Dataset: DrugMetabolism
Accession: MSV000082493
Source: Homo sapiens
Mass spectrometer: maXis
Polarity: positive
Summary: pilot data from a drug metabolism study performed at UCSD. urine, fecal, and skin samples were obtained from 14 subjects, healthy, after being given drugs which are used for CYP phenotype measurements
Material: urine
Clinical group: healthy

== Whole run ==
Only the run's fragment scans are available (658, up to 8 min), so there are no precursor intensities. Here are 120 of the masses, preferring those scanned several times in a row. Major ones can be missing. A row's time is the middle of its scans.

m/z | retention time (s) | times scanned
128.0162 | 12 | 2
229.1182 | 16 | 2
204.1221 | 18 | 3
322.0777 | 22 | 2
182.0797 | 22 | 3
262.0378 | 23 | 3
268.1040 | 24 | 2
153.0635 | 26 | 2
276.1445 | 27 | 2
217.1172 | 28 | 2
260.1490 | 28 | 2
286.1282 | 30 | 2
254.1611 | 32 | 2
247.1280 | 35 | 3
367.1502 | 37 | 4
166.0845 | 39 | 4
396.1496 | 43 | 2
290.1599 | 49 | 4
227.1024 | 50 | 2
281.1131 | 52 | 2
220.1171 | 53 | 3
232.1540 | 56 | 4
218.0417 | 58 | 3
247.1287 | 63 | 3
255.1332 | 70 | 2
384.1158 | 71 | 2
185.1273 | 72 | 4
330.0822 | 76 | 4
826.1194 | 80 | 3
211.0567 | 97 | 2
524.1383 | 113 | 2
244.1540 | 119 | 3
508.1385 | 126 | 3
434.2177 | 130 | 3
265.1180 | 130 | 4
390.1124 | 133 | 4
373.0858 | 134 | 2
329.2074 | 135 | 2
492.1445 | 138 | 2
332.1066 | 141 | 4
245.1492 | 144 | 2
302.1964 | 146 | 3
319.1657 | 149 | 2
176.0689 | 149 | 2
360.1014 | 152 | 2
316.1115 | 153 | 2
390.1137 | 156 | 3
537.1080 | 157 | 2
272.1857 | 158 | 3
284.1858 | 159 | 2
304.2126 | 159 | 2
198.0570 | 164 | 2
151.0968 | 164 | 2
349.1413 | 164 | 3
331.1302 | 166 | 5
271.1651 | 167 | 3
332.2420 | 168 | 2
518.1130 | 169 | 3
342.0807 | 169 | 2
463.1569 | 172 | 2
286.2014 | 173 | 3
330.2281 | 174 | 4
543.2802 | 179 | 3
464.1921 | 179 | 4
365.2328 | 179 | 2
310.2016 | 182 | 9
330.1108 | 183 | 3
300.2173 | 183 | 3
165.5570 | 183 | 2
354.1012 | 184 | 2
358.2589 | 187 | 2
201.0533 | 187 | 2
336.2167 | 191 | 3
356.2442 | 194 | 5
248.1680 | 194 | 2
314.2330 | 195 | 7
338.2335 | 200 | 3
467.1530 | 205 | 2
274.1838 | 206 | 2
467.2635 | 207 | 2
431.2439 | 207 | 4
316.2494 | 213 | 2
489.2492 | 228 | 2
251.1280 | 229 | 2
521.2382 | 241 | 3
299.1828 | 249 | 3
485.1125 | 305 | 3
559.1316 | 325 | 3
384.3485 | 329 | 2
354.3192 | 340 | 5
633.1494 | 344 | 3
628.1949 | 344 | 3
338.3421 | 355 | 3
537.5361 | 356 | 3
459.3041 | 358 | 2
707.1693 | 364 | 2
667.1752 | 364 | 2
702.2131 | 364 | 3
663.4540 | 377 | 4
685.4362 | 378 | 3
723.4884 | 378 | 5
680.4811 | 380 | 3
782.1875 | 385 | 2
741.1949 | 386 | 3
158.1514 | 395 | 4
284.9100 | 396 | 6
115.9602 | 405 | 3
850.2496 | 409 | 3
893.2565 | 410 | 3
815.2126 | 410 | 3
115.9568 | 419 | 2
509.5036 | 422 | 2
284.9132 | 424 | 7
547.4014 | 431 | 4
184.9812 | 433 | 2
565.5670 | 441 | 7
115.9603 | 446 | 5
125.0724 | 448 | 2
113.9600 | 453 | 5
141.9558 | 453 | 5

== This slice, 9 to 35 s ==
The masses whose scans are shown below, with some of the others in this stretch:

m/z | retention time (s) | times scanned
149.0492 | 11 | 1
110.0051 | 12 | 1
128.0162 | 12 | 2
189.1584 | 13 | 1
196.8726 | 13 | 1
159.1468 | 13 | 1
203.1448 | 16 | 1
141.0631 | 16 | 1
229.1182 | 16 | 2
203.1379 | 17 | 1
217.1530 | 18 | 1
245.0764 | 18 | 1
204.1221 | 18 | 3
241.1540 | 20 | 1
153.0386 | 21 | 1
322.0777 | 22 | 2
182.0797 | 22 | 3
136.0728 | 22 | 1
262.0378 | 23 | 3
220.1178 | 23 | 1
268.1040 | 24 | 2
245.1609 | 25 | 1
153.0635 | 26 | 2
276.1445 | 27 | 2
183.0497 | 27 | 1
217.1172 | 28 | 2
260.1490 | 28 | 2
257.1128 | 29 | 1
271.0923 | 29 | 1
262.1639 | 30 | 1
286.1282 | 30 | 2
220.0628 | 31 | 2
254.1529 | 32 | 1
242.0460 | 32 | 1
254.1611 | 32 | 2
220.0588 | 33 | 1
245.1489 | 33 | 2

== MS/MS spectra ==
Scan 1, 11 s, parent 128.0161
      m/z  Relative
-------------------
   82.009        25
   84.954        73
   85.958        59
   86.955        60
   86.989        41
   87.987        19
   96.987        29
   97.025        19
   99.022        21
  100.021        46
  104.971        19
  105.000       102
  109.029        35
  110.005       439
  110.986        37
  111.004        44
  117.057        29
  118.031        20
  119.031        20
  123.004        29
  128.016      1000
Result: Tentatively Pyrithione, On1ccccc1=S (C5H5NOS, [M+H]+).
Peak assignments:
- m/z 128.016 C5H6NOS+ precursor
- m/z 110.005 C5H4NS+ (H2O lost)
- m/z 100.021 C4H6NS+ (CO lost)
- m/z 86.989 C3H3OS+ (C2H3N lost)
Structure candidates for C5H5NOS [M+H]+, most likely first:
- Pyrithione, On1ccccc1=S 64%
- none of these 36%

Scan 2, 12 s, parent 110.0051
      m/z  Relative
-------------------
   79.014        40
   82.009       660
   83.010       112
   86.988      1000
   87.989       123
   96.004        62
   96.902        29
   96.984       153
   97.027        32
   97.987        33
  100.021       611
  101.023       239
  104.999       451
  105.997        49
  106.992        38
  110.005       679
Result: Ion formula probably C5H4NS+. Another ion of the same compound would help confirm this. Much of the strong signal is not assigned to this ion.

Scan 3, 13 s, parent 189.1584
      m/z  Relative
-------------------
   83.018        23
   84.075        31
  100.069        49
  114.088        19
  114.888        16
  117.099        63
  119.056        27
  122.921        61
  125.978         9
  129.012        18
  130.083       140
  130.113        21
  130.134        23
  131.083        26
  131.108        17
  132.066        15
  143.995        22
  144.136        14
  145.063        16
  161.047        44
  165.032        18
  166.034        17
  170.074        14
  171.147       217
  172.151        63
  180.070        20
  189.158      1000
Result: Ion formula probably C9H21N2O2+.

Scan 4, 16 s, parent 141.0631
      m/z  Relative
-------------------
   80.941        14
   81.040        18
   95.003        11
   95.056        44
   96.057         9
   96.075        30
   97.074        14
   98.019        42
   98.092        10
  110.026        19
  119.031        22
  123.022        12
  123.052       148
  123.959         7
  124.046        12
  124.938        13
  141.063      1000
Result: C4H10N2NaO2+; most likely C4H10N2O2 as [M+Na]+. No structure assigned. A better scan would help confirm this.
Peak assignments:
- m/z 141.063 C4H10N2NaO2+ precursor
- m/z 123.052 C4H8N2NaO+ (H2O lost)
- m/z 98.019 C2H5NNaO2+ (C2H5N lost)
- m/z 97.074 C3H10N2Na+ (CO2 lost)
- m/z 95.056 C3H8N2Na+ (CH2O2 lost)
Structure candidates for C4H10N2O2 [M+Na]+, most likely first:
- 2,4-Diaminobutyric acid, NCCC(N)C(=O)O 19%
- none of these 81%

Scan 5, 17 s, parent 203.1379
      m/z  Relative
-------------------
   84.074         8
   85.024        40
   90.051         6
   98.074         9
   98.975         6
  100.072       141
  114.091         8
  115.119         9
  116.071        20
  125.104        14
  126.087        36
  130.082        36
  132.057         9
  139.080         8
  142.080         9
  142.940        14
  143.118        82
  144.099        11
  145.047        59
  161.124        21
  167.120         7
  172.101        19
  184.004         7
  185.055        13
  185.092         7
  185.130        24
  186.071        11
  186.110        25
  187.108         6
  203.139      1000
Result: C9H19N2O3+; most likely C9H18N2O3 as [M+H]+. No structure assigned.

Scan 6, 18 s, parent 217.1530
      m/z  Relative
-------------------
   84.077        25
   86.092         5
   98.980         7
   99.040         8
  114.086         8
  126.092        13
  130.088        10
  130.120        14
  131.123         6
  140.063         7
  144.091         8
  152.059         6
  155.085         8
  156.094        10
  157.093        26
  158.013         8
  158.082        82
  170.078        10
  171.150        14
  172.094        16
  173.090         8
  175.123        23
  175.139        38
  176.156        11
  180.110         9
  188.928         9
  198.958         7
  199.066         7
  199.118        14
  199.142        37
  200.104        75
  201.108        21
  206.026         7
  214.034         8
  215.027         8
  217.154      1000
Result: Mass differences fit H2O to 199.142, C2H7N to 172.094.

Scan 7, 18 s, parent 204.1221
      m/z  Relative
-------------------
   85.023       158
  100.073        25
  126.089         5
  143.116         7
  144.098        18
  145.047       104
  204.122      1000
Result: Ion formula C9H18NO4+; adduct and structure open.

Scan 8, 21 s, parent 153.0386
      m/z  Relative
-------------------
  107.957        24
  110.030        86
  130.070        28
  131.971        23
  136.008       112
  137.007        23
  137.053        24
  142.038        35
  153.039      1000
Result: Ion formula probably C4H9O6+. Another ion of the same compound would help confirm this.

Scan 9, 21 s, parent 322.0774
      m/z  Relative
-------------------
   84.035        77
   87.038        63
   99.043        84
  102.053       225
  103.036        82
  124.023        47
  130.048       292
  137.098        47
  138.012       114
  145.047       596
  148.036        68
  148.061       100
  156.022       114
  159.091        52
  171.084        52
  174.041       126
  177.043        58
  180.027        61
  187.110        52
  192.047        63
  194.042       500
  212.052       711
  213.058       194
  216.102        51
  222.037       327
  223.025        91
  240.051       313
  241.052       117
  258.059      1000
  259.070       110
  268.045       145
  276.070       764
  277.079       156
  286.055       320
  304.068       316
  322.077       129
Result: C11H16NO10+; most likely C11H15NO10 as [M+H]+. No structure assigned.
Peak assignments:
- m/z 322.077 C11H16NO10+ precursor
- m/z 304.068 C11H14NO9+ (H2O lost)
- m/z 286.055 C11H12NO8+ (2 H2O lost)
- m/z 276.070 C10H14NO8+ (CH2O2 lost)
- m/z 268.045 C11H10NO7+ (3 H2O lost)
- m/z 258.059 C10H12NO7+ (CH2O2 + H2O lost)
- m/z 240.051 C10H10NO6+
- m/z 223.025 C10H7O6+
- m/z 222.037 C10H8NO5+
- m/z 194.042 C9H8NO4+
- m/z 180.027 C8H6NO4+
- m/z 148.061 C5H10NO4+
- m/z 145.047 C6H9O4+
- m/z 130.048 C5H8NO3+
- m/z 124.023 C2H6NO5+
- m/z 102.053 C4H8NO2+
- m/z 99.043 C5H7O2+
Structure candidates for C11H15NO10 [M+H]+, most likely first:
- O=C(O)CCC(NC(=O)CC(O)(CC(=O)O)C(=O)O)C(=O)O 14%
- O=C(O)CCC(NC(CC(C(=O)O)C(=O)O)C(=O)O)C(=O)O (in silico) 5%
- none of these 81%

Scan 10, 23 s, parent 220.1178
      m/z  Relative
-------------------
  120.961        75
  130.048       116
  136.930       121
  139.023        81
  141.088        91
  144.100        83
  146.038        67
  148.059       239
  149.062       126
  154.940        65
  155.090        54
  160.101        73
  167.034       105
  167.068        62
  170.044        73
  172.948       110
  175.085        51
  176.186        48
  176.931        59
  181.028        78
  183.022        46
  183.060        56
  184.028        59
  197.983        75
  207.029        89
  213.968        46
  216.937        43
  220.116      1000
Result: Ion formula probably C9H18NO5+.

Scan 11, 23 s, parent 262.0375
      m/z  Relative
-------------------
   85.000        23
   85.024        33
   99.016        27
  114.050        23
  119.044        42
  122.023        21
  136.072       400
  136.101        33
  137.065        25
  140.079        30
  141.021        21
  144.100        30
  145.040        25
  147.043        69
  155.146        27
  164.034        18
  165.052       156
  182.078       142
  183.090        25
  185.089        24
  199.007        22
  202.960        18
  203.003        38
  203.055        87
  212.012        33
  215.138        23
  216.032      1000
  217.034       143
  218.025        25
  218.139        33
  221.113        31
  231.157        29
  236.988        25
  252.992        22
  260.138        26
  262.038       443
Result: C9H12NO6S+; most likely C9H11NO6S as [M+H]+. No structure assigned. Likely class: Carboxylic acids and derivatives. A better scan would help confirm this.
Peak assignments:
- m/z 262.038 C9H12NO6S+ precursor
- m/z 216.032 C8H10NO4S+ (CH2O2 lost)
- m/z 203.055 C8H11O6+ (CHNS lost)
Structure candidates for C9H11NO6S [M+H]+, most likely first:
- tyrosine O-sulfate, NC(Cc1ccc(OS(=O)(=O)O)cc1)C(=O)O 31%
- 2-amino-3-(2-sulfooxyphenyl)propanoic acid, NC(Cc1ccccc1OS(=O)(=O)O)C(=O)O 5%
- none of these 64%

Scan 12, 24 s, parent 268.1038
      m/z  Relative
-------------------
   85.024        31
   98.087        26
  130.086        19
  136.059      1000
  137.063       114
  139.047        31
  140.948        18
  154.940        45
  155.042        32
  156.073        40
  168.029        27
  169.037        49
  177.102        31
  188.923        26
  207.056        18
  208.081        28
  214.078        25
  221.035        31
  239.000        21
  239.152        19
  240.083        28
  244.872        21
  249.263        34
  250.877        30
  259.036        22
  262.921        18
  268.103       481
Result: C10H14N5O4+; most likely C10H13N5O4 as [M+H]+. No structure assigned. Likely class: Purine nucleosides.
Structure candidates for C10H13N5O4 [M+H]+, most likely first:
- Adenosine, Nc1ncnc2c1ncn2C1OC(CO)C(O)C1O 22%
- 2-(6-aminopurin-9-yl)-5-methoxyoxolane-3,4-diol, COC1OC(n2cnc3c(N)ncnc32)C(O)C1O 6%
- 2-(6-aminopurin-9-yl)-2-(hydroxymethyl)oxolane-3,4-diol, Nc1ncnc2c1ncn2C1(CO)OCC(O)C1O 3%
- none of these 69%

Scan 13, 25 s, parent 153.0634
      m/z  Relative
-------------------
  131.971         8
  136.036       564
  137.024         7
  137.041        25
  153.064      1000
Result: Ion formula probably C5H10N2NaO2+. A better scan would help confirm this.
Peak assignments:
- m/z 153.064 C5H10N2NaO2+ precursor
- m/z 136.036 C5H7NNaO2+ (NH3 lost)

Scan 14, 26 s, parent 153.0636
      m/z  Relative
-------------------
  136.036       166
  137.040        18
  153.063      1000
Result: Ion formula probably C5H10N2NaO2+. A better scan would help confirm this.
Peak assignments:
- m/z 153.063 C5H10N2NaO2+ precursor
- m/z 136.036 C5H7NNaO2+ (NH3 lost)

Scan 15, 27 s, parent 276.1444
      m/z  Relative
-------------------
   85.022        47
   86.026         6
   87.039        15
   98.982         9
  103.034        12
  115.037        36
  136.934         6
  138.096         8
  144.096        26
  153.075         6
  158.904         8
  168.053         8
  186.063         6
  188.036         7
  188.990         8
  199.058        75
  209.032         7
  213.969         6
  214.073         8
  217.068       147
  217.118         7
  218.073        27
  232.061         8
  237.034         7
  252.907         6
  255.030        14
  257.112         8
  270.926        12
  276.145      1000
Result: Ion formula probably C12H22NO6+. Likely class: Fatty Acyls.
Peak assignments:
- m/z 276.145 C12H22NO6+ precursor
- m/z 217.068 C9H13O6+ (C3H9N lost)
- m/z 199.058 C9H11O5+
- m/z 153.075 C5H13O5+
- m/z 115.037 C5H7O3+

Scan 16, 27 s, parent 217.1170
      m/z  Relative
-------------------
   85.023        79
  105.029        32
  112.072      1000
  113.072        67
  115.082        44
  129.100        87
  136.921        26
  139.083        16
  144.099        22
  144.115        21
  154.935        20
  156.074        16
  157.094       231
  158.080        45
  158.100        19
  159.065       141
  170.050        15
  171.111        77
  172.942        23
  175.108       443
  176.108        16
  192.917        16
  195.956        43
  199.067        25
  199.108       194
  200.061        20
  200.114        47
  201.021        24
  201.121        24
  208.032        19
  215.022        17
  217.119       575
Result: [M+H]+ of C9H16N2O4, probably 2,5-Bis(acetylamino)pentanoic acid, CC(=O)NCCCC(NC(C)=O)C(=O)O.

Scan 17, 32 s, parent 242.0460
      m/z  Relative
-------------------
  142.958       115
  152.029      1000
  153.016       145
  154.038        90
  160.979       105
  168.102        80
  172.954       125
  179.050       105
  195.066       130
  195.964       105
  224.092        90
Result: C8H13NNaO4S+; most likely C8H13NO4S as [M+Na]+. No structure assigned. Another ion of the same compound would help confirm this.
Peak assignments:
- m/z 153.016 C5H6NaO4+ (C3H7NS lost)

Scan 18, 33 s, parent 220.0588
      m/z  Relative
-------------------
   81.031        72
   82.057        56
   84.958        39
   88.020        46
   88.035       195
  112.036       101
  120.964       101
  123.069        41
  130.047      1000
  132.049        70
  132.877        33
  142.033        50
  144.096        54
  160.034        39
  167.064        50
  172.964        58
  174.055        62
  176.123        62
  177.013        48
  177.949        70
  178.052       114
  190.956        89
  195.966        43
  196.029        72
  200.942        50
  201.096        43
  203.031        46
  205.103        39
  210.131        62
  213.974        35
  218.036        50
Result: Ion formula probably C9H11NNaO4+. Another ion of the same compound would help confirm this.

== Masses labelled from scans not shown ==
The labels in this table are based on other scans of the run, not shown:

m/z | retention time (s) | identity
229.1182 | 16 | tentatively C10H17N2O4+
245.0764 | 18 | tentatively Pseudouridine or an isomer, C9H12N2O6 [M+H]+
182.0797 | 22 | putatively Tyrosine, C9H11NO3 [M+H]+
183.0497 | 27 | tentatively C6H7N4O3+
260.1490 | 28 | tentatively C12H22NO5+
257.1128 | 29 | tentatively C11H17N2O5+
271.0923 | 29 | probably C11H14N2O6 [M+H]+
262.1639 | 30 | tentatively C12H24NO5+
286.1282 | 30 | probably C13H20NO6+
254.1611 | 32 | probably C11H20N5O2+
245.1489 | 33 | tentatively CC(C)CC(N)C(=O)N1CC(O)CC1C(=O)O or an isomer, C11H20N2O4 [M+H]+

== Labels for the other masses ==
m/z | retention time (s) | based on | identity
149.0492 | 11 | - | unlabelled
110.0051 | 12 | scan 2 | tentatively C5H4NS+ (the spectrum may be mixed)
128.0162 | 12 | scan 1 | tentatively Pyrithione, C5H5NOS [M+H]+
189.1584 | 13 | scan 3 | tentatively C9H21N2O2+
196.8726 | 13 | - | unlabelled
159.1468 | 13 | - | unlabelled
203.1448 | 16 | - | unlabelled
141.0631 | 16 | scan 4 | probably C4H10N2O2 [M+Na]+
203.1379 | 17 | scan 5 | probably C9H18N2O3 [M+H]+
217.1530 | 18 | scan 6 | unlabelled
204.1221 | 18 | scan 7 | probably C9H18NO4+
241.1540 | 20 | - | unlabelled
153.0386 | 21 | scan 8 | tentatively C4H9O6+
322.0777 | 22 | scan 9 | probably C11H15NO10 [M+H]+
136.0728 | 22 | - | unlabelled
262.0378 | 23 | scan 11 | probably C9H11NO6S [M+H]+
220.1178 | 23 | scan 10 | tentatively C9H18NO5+
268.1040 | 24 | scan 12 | probably C10H13N5O4 [M+H]+
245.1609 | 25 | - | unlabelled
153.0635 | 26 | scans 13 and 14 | tentatively C5H10N2NaO2+
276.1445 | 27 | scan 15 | tentatively C12H22NO6+
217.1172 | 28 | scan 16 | likely 2,5-Bis(acetylamino)pentanoic acid, C9H16N2O4 [M+H]+
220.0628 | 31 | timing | probably [M+H]+ of the molecule that gives 242.0460 (C8H13NO4S)
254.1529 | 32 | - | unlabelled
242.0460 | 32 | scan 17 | probably C8H13NO4S [M+Na]+
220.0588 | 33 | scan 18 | tentatively C9H11NNaO4+

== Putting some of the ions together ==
- At 32 s, 2 masses probably come from one molecule, C8H13NO4S: 242.0460 [M+Na]+ and 220.0628 [M+H]+.